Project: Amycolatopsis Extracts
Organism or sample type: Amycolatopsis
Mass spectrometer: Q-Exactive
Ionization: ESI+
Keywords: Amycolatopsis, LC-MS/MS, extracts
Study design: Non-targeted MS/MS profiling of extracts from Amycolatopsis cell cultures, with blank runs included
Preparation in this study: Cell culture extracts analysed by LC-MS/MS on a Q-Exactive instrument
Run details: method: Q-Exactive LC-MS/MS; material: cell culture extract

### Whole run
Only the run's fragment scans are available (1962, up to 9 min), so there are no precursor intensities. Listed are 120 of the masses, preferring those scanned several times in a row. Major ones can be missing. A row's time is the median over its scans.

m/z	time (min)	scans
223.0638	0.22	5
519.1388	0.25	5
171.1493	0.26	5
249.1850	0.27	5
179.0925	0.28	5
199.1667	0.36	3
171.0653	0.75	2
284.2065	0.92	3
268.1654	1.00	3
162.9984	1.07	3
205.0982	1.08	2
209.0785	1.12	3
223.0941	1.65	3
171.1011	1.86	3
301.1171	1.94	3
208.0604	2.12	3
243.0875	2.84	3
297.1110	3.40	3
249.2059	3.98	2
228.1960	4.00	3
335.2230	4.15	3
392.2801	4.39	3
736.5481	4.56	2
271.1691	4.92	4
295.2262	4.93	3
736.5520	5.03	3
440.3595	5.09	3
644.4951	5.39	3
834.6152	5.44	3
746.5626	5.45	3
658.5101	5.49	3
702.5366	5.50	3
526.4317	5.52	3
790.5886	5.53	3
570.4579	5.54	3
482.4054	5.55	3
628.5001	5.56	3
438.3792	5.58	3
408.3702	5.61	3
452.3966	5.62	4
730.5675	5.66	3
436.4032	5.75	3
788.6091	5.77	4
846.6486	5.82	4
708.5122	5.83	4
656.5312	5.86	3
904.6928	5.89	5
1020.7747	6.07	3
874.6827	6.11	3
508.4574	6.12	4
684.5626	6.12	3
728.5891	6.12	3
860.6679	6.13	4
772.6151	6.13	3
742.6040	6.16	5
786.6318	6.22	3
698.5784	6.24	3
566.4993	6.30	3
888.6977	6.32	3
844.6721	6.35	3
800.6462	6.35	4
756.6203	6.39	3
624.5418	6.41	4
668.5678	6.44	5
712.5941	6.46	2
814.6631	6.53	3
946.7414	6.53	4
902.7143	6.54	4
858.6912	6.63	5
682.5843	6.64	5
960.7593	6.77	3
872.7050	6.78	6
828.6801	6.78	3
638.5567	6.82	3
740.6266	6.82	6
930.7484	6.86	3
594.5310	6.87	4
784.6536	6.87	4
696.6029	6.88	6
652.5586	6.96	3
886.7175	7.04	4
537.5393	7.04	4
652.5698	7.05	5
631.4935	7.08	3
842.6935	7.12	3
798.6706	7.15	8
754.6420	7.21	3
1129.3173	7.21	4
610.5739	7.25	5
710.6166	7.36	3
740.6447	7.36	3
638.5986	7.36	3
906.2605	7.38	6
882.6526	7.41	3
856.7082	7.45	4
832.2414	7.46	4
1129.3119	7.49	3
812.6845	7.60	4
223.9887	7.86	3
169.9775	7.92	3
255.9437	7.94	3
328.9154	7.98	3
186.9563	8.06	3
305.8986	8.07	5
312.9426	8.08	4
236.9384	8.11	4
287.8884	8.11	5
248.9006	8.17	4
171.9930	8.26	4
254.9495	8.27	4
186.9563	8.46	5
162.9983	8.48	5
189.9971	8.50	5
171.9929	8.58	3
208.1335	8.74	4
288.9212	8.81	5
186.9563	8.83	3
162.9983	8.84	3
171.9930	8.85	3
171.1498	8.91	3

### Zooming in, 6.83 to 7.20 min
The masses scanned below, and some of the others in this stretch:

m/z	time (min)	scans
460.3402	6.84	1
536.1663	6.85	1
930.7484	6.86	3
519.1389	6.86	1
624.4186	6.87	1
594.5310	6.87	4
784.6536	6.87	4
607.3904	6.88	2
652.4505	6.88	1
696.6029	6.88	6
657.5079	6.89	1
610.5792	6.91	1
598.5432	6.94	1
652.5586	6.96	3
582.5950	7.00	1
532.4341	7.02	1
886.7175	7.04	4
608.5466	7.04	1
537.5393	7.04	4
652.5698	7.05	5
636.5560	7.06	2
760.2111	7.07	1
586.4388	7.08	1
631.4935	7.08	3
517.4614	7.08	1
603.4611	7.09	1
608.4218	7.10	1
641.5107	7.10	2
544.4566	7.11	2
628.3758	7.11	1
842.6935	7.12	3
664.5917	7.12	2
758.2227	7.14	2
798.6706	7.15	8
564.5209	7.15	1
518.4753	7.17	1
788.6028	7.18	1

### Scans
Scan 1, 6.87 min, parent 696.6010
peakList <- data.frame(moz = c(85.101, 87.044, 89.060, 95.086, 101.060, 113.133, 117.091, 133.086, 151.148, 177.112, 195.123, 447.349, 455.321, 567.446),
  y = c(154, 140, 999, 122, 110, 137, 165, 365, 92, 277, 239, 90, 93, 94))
Best ion formula, uncertain: C38H82NO9+.
Peak formulas, by exact mass: 567.446 = C30H63O9+; 455.321 = C22H47O9+; 195.123 = C8H19O5+; 151.148 = C11H19+; 117.091 = C6H13O2+; 113.133 = C8H17+; 101.060 = C5H9O2+; 95.086 = C7H11+; 87.044 = C4H7O2+; 85.101 = C6H13+

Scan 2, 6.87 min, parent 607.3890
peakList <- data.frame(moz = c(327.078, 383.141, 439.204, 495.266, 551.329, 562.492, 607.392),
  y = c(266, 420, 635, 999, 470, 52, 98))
C38H56O4P+; most likely C38H55O4P as [M+H]+. No structure assigned.
Possible structures for C38H55O4P [M+H]+ (probability): CC(C)(C)c1ccc(OP(=O)(Oc2ccc(C(C)(C)C)cc2C(C)(C)C)Oc2ccc(C(C)(C)C)cc2C(C)(C)C)cc1 (in silico) 0.16; (2-tert-butylphenyl) bis(2,4-ditert-butylphenyl) phosphate, CC(C)(C)c1ccc(OP(=O)(Oc2ccccc2C(C)(C)C)Oc2ccc(C(C)(C)C)cc2C(C)(C)C)c(C(C)(C)C)c1 0.04; other 0.80
Peak formulas, by exact mass: 607.392 = C38H56O4P+ precursor; 551.329 = C34H48O4P+ (loss of C4H8); 495.266 = C30H40O4P+; 439.204 = C26H32O4P+; 383.141 = C22H24O4P+; 327.078 = C18H16O4P+

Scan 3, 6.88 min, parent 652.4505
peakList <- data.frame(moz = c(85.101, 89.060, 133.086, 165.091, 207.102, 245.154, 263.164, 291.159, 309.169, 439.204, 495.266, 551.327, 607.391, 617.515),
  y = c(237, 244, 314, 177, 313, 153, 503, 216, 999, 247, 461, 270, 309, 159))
Precursor loses C2H7N to 607.391. Small ions: 89.060 C4H9O2+, 85.101 C6H13+. Possible markers: 89.060 (polyethylene glycol unit). No confident formula. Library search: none.

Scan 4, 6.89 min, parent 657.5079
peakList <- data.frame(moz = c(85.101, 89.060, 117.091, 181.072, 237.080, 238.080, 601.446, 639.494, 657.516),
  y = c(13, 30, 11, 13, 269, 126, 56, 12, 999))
Precursor loses C4H8 to 601.446. Small ions: 89.060 C4H9O2+. No confident formula. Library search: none.

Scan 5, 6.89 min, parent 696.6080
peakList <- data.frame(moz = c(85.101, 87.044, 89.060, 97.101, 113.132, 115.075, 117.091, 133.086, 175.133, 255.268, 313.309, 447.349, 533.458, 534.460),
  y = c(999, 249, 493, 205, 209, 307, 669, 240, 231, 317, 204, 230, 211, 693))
Small ions: 113.132 C8H17+, 97.101 C7H13+, 89.060 C4H9O2+, 87.044 C4H7O2+, 85.101 C6H13+. Possible markers: 89.060 (polyethylene glycol unit). No confident formula. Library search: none.

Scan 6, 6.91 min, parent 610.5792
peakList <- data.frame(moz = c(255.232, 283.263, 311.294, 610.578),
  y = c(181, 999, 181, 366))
Best ion formula, uncertain: C38H76NO4+.
Possible structures for C38H76NO4 [M]+ (probability): bis(2-hexadecanoyloxyethyl)-dimethylazanium, CCCCCCCCCCCCCCCC(=O)OCC[N+](C)(C)CCOC(=O)CCCCCCCCCCCCCCC 0.36; other 0.64
Peak formulas, by exact mass: 610.578 = C38H76NO4+ precursor; 311.294 = C20H39O2+; 283.263 = C18H35O2+; 255.232 = C16H31O2+

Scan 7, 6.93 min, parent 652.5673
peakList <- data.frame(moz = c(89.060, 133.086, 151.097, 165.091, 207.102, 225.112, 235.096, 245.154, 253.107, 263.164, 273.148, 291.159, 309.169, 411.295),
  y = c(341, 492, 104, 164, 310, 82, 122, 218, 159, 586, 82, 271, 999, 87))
Small ions: 89.060 C4H9O2+. Possible markers: 89.060 (polyethylene glycol unit). No confident formula. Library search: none.

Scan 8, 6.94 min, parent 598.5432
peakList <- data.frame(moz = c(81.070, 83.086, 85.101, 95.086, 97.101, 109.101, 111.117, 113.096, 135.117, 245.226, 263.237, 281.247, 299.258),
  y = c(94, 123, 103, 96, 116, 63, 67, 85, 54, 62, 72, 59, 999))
C36H72NO5+; most likely C36H68O5 as [M+NH4]+. No structure assigned.
Peak formulas, by exact mass: 299.258 = C18H35O3+; 281.247 = C18H33O2+; 263.237 = C18H31O+; 245.226 = C18H29+; 135.117 = C10H15+; 113.096 = C7H13O+; 111.117 = C8H15+; 109.101 = C8H13+; 97.101 = C7H13+; 95.086 = C7H11+; 85.101 = C6H13+; 83.086 = C6H11+; 81.070 = C6H9+

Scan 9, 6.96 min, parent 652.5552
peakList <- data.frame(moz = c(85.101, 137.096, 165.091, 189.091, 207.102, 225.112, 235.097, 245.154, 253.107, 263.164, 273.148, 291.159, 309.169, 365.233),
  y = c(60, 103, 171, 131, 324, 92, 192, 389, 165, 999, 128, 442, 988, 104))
Small ions: 85.101 C6H13+. Ranked ion formulas (unconfirmed): C39H74NO6+, score 0.24. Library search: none.

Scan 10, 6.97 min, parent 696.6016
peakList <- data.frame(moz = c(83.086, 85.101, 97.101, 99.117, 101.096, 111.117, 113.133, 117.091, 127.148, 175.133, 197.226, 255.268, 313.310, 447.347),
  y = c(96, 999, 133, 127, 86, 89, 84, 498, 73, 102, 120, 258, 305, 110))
C38H82NO9+; most likely C38H78O9 as [M+NH4]+. No structure assigned.
Possible structures for C38H78O9 [M+NH4]+ (probability): CCCCCCCCCCCCCCOCC(C)OCC(C)OCC(C)OCC(C)OCC(C)OCC(C)OCC(C)OCC(C)O (in silico) 0.19; other 0.81
Peak formulas, by exact mass: 313.310 = C20H41O2+; 255.268 = C17H35O+; 197.226 = C14H29+; 175.133 = C9H19O3+; 127.148 = C9H19+; 117.091 = C6H13O2+; 113.133 = C8H17+; 111.117 = C8H15+; 101.096 = C6H13O+; 99.117 = C7H15+; 97.101 = C7H13+; 85.101 = C6H13+; 83.086 = C6H11+

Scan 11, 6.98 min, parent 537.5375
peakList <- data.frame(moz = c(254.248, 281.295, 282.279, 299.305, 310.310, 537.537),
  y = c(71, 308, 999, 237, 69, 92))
[M+H]+ of C34H68N2O2; a weak lead is N-[2-(hexadecanoylamino)ethyl]hexadecanamide, CCCCCCCCCCCCCCCC(=O)NCCNC(=O)CCCCCCCCCCCCCCC or something close to it.
Peak formulas, by exact mass: 537.537 = C34H69N2O2+ precursor; 310.310 = C20H40NO+; 299.305 = C18H39N2O+; 282.279 = C18H36NO+; 281.295 = C18H37N2+; 254.248 = C16H32NO+

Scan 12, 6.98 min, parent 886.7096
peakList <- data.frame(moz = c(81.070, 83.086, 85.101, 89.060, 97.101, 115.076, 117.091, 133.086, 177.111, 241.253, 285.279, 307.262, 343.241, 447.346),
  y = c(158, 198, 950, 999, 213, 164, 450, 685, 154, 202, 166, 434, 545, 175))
Small ions: 97.101 C7H13+, 89.060 C4H9O2+, 85.101 C6H13+, 83.086 C6H11+, 81.070 C6H9+. Possible markers: 89.060 (polyethylene glycol unit). No confident formula. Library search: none.

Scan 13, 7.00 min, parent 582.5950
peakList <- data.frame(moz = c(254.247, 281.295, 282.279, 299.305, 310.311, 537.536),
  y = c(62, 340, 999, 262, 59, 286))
[M+NH4]+ of C36H72N2O2; a weak lead is N-[2-(hexadecanoylamino)ethyl]octadecanamide, CCCCCCCCCCCCCCCCCC(=O)NCCNC(=O)CCCCCCCCCCCCCCC or something close to it.
Peak formulas, by exact mass: 537.536 = C34H69N2O2+ (loss of C2H7N); 310.311 = C20H40NO+; 299.305 = C18H39N2O+; 282.279 = C18H36NO+; 281.295 = C18H37N2+; 254.247 = C16H32NO+

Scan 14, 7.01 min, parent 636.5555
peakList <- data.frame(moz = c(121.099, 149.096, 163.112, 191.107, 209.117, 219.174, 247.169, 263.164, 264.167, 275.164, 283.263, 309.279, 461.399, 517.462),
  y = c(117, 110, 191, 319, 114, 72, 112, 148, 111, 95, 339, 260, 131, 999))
C39H74NO5+; most likely C39H70O5 as [M+NH4]+. No structure assigned.
Peak formulas, by exact mass: 517.462 = C34H61O3+; 461.399 = C30H53O3+; 309.279 = C20H37O2+; 283.263 = C18H35O2+; 275.164 = C17H23O3+; 263.164 = C16H23O3+; 247.169 = C16H23O2+; 219.174 = C15H23O+; 209.117 = C12H17O3+; 191.107 = C12H15O2+; 163.112 = C11H15O+; 149.096 = C10H13O+

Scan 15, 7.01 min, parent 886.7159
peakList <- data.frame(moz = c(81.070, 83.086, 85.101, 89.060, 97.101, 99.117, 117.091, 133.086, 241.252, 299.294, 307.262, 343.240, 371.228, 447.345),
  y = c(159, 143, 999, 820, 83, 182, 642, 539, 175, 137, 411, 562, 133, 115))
Small ions: 99.117 C7H15+, 97.101 C7H13+, 89.060 C4H9O2+, 85.101 C6H13+, 83.086 C6H11+, 81.070 C6H9+. Possible markers: 89.060 (polyethylene glycol unit). No confident formula. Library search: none.

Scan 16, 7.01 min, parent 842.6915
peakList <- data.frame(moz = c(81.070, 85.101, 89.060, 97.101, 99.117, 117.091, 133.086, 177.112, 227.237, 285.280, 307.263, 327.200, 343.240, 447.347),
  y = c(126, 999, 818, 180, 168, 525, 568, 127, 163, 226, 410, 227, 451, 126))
Best ion formula, uncertain: C45H96NO12+.
Possible structures for C45H92O12 [M+NH4]+ (probability): CCCCCCCCCCCCCOCCOCCOCCOCCOCCOCCOCCOCCOCCOCCOCCOCCCCCCCCCC 0.15; CCCCCCCCCCCCCCCOCCOCCOCCOCCOCCOCCOCCOCCOCCOCCOCCOCCCCCCCC 0.11; CCCCCCCCCCCCCCCCCCOCCOCCOCCOCCOCCOCCOCCOCCOCCOCCOCCOCCCCC 0.03; other 0.71
Peak formulas, by exact mass: 447.347 = C28H47O4+; 343.240 = C26H31+; 327.200 = C14H31O8+; 307.263 = C20H35O2+; 285.280 = C18H37O2+; 227.237 = C15H31O+; 117.091 = C6H13O2+; 99.117 = C7H15+; 97.101 = C7H13+; 85.101 = C6H13+; 81.070 = C6H9+

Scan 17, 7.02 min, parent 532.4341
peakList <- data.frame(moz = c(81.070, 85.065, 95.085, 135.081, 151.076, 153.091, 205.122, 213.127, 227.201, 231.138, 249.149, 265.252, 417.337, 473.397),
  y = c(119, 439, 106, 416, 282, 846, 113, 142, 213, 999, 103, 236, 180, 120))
C33H58NO4+; most likely C33H54O4 as [M+NH4]+. No structure assigned.
Peak formulas, by exact mass: 473.397 = C31H53O3+ (loss of C2H5NO); 417.337 = C27H45O3+; 265.252 = C18H33O+; 249.149 = C15H21O3+; 231.138 = C15H19O2+; 227.201 = C14H27O2+; 213.127 = C15H17O+; 205.122 = C13H17O2+; 153.091 = C9H13O2+; 151.076 = C9H11O2+; 135.081 = C9H11O+; 95.085 = C7H11+; 85.065 = C5H9O+; 81.070 = C6H9+

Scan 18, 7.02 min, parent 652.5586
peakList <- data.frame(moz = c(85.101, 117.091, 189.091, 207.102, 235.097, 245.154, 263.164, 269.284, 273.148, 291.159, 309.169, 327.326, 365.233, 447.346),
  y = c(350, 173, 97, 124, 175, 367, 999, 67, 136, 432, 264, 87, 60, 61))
Small ions: 85.101 C6H13+. No confident formula. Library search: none.

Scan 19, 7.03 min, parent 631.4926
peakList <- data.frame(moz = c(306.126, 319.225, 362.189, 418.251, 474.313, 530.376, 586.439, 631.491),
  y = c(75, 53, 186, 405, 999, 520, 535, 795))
Best ion formula, uncertain: C37H68NaO6+. This scan alone may not settle the call. Some main peaks are unassigned, so the spectrum may be mixed.

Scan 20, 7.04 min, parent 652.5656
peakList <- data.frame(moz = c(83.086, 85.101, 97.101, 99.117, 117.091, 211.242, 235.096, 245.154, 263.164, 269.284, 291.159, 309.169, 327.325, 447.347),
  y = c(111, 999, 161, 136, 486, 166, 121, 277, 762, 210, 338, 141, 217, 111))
Small ions: 99.117 C7H15+, 97.101 C7H13+, 85.101 C6H13+, 83.086 C6H11+. No confident formula. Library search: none.

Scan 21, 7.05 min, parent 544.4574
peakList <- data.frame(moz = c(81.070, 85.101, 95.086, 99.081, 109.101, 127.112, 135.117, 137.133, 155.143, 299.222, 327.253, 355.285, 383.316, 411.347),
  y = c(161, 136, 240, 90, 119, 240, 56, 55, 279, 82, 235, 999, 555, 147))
Best ion formula, uncertain: C31H62NO6+.
Peak formulas, by exact mass: 411.347 = C25H47O4+; 383.316 = C23H43O4+; 355.285 = C21H39O4+; 327.253 = C19H35O4+; 299.222 = C17H31O4+; 155.143 = C10H19O+; 137.133 = C10H17+; 135.117 = C10H15+; 127.112 = C8H15O+; 109.101 = C8H13+; 99.081 = C6H11O+; 95.086 = C7H11+; 85.101 = C6H13+; 81.070 = C6H9+

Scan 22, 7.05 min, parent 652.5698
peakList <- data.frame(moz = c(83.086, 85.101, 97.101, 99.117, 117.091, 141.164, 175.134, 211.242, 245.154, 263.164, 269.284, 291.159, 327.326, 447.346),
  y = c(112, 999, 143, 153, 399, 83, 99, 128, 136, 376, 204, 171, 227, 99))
Small ions: 141.164 C10H21+, 99.117 C7H15+, 97.101 C7H13+, 85.101 C6H13+, 83.086 C6H11+. No confident formula. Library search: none.

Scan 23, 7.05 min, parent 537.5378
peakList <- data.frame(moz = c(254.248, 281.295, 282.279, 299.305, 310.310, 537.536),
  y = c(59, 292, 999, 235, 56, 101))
[M+H]+ of C34H68N2O2; a weak lead is N-[2-(hexadecanoylamino)ethyl]hexadecanamide, CCCCCCCCCCCCCCCC(=O)NCCNC(=O)CCCCCCCCCCCCCCC or something close to it.
Peak formulas, by exact mass: 537.536 = C34H69N2O2+ precursor; 310.310 = C20H40NO+; 299.305 = C18H39N2O+; 282.279 = C18H36NO+; 281.295 = C18H37N2+; 254.248 = C16H32NO+

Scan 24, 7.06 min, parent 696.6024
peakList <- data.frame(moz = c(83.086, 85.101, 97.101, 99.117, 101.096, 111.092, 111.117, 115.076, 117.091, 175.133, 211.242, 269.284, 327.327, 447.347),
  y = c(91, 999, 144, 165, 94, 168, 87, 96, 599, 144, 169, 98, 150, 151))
C38H82NO9+; most likely C38H78O9 as [M+NH4]+. No structure assigned.
Possible structures for C38H78O9 [M+NH4]+ (probability): CCCCCCCCCCCCCCOCC(C)OCC(C)OCC(C)OCC(C)OCC(C)OCC(C)OCC(C)OCC(C)O (in silico) 0.19; other 0.81
Peak formulas, by exact mass: 327.327 = C21H43O2+; 269.284 = C18H37O+; 211.242 = C15H31+; 175.133 = C9H19O3+; 117.091 = C6H13O2+; 115.076 = C6H11O2+; 111.117 = C8H15+; 101.096 = C6H13O+; 99.117 = C7H15+; 97.101 = C7H13+; 85.101 = C6H13+; 83.086 = C6H11+

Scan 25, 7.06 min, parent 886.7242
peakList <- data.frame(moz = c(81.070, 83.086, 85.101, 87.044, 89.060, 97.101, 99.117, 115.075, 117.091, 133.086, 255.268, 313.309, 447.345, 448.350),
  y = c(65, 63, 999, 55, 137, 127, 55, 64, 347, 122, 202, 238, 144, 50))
Small ions: 99.117 C7H15+, 97.101 C7H13+, 89.060 C4H9O2+, 87.044 C4H7O2+, 85.101 C6H13+, 83.086 C6H11+, 81.070 C6H9+. No confident formula. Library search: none.

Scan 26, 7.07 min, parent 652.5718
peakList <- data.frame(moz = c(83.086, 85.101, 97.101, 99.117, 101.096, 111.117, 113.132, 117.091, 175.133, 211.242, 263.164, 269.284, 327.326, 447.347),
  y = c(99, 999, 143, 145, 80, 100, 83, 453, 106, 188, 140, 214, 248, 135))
Small ions: 113.132 C8H17+, 111.117 C8H15+, 99.117 C7H15+, 97.101 C7H13+, 85.101 C6H13+, 83.086 C6H11+. No confident formula. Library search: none.

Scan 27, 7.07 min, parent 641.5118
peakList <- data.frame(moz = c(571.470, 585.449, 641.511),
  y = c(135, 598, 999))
Elutes with scan 14, and together they fit one molecule, C39H70O5, as [M+NH4]+ there and [M+Na]+ here. The ion is then C39H70NaO5+.
Peak formulas, by exact mass: 641.511 = C39H70NaO5+ precursor; 585.449 = C35H62NaO5+ (loss of C4H8)

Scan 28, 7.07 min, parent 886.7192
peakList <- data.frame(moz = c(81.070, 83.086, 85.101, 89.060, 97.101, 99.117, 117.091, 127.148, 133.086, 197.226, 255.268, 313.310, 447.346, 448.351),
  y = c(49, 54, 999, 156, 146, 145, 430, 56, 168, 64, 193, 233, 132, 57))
Small ions: 127.148 C9H19+, 99.117 C7H15+, 97.101 C7H13+, 89.060 C4H9O2+, 85.101 C6H13+, 83.086 C6H11+. Possible markers: 89.060 (polyethylene glycol unit). No confident formula. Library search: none.

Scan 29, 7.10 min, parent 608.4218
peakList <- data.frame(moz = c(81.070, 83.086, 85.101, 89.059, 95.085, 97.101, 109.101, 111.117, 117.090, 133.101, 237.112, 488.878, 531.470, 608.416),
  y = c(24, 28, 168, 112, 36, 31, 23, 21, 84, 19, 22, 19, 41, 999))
C36H60NNaO3P+; most likely C36H60NO3P as [M+Na]+. No structure assigned. This ion alone may not settle the call.
Peak formulas, by exact mass: 608.416 = C36H60NNaO3P+ precursor; 133.101 = C10H13+; 111.117 = C8H15+; 109.101 = C8H13+; 97.101 = C7H13+; 95.085 = C7H11+; 85.101 = C6H13+; 83.086 = C6H11+; 81.070 = C6H9+

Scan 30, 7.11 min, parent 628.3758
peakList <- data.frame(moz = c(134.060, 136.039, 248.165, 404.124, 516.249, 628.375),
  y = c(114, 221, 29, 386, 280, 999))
Putatively Bemotrizinol (C38H49N3O5, [M+H]+): CCCCC(CC)COc1ccc(-c2nc(-c3ccc(OC)cc3)nc(-c3ccc(OCC(CC)CCCC)cc3O)n2)c(O)c1.
Peak formulas, by exact mass: 628.375 = C38H50N3O5+ precursor; 516.249 = C30H34N3O5+; 404.124 = C22H18N3O5+; 248.165 = C15H22NO2+; 136.039 = C7H6NO2+; 134.060 = C8H8NO+

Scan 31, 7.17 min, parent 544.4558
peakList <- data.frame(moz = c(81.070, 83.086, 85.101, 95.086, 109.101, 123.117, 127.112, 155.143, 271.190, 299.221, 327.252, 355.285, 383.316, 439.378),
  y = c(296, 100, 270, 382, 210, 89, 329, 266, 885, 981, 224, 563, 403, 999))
C31H62NO6+; most likely C31H58O6 as [M+NH4]+. No structure assigned.
Peak formulas, by exact mass: 439.378 = C27H51O4+; 383.316 = C23H43O4+; 355.285 = C21H39O4+; 327.252 = C19H35O4+; 299.221 = C17H31O4+; 271.190 = C15H27O4+; 155.143 = C10H19O+; 127.112 = C8H15O+; 123.117 = C9H15+; 109.101 = C8H13+; 95.086 = C7H11+; 85.101 = C6H13+; 83.086 = C6H11+; 81.070 = C6H9+

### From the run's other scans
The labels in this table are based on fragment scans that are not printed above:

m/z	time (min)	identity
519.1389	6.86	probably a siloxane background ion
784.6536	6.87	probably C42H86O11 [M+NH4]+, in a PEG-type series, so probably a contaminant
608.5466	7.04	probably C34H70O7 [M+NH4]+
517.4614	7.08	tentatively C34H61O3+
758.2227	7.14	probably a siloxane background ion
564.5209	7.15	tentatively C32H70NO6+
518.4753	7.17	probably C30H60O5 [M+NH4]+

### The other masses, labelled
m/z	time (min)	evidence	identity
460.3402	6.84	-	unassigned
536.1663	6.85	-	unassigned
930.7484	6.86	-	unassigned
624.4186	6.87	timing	probably [M+NH4]+ of the molecule that gives 607.3904 (C38H55O4P)
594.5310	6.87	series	probably a PEG-type polymer or detergent, one of a series 44.026 Da apart in neutral mass
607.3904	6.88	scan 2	probably C38H55O4P [M+H]+
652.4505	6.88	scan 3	unassigned
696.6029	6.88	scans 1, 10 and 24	probably C38H78O9 [M+NH4]+, in a PEG-type series, so probably a contaminant
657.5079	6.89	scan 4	unassigned
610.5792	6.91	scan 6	tentatively C38H76NO4+
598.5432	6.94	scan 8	probably C36H68O5 [M+NH4]+
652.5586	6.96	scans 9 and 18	unassigned
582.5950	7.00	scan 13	tentatively N-[2-(hexadecanoylamino)ethyl]octadecanamide or an isomer, C36H72N2O2 [M+NH4]+, usually a lab contaminant
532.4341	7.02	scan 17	probably C33H54O4 [M+NH4]+
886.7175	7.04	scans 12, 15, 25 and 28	unassigned
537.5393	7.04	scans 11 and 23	tentatively N-[2-(hexadecanoylamino)ethyl]hexadecanamide or an isomer, C34H68N2O2 [M+H]+, usually a lab contaminant
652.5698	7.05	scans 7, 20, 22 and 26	unassigned
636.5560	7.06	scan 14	probably C39H70O5 [M+NH4]+
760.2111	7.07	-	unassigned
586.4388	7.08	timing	probably [M+H]+ of the molecule that gives 608.4218 (C36H60NO3P)
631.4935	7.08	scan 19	tentatively C37H68NaO6+ (the spectrum may be mixed)
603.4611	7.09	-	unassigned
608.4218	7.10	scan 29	probably C36H60NO3P [M+Na]+
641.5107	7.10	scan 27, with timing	probably [M+Na]+ of the molecule that gives 636.5560 (C39H70O5)
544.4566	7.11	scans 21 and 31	probably C31H58O6 [M+NH4]+
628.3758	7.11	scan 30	putatively Bemotrizinol, C38H49N3O5 [M+H]+, usually a lab contaminant
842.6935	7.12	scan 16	tentatively C45H96NO12+
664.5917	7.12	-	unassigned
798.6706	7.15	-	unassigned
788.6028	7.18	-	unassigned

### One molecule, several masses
- At 6.88 min, 2 masses probably come from one molecule, C38H55O4P: 607.3904 [M+H]+ and 624.4186 [M+NH4]+.
- At 7.06 min, 2 masses probably come from one molecule, C39H70O5: 636.5560 [M+NH4]+ and 641.5107 [M+Na]+.
- At 7.10 min, 2 masses probably come from one molecule, C36H60NO3P: 608.4218 [M+Na]+ and 586.4388 [M+H]+.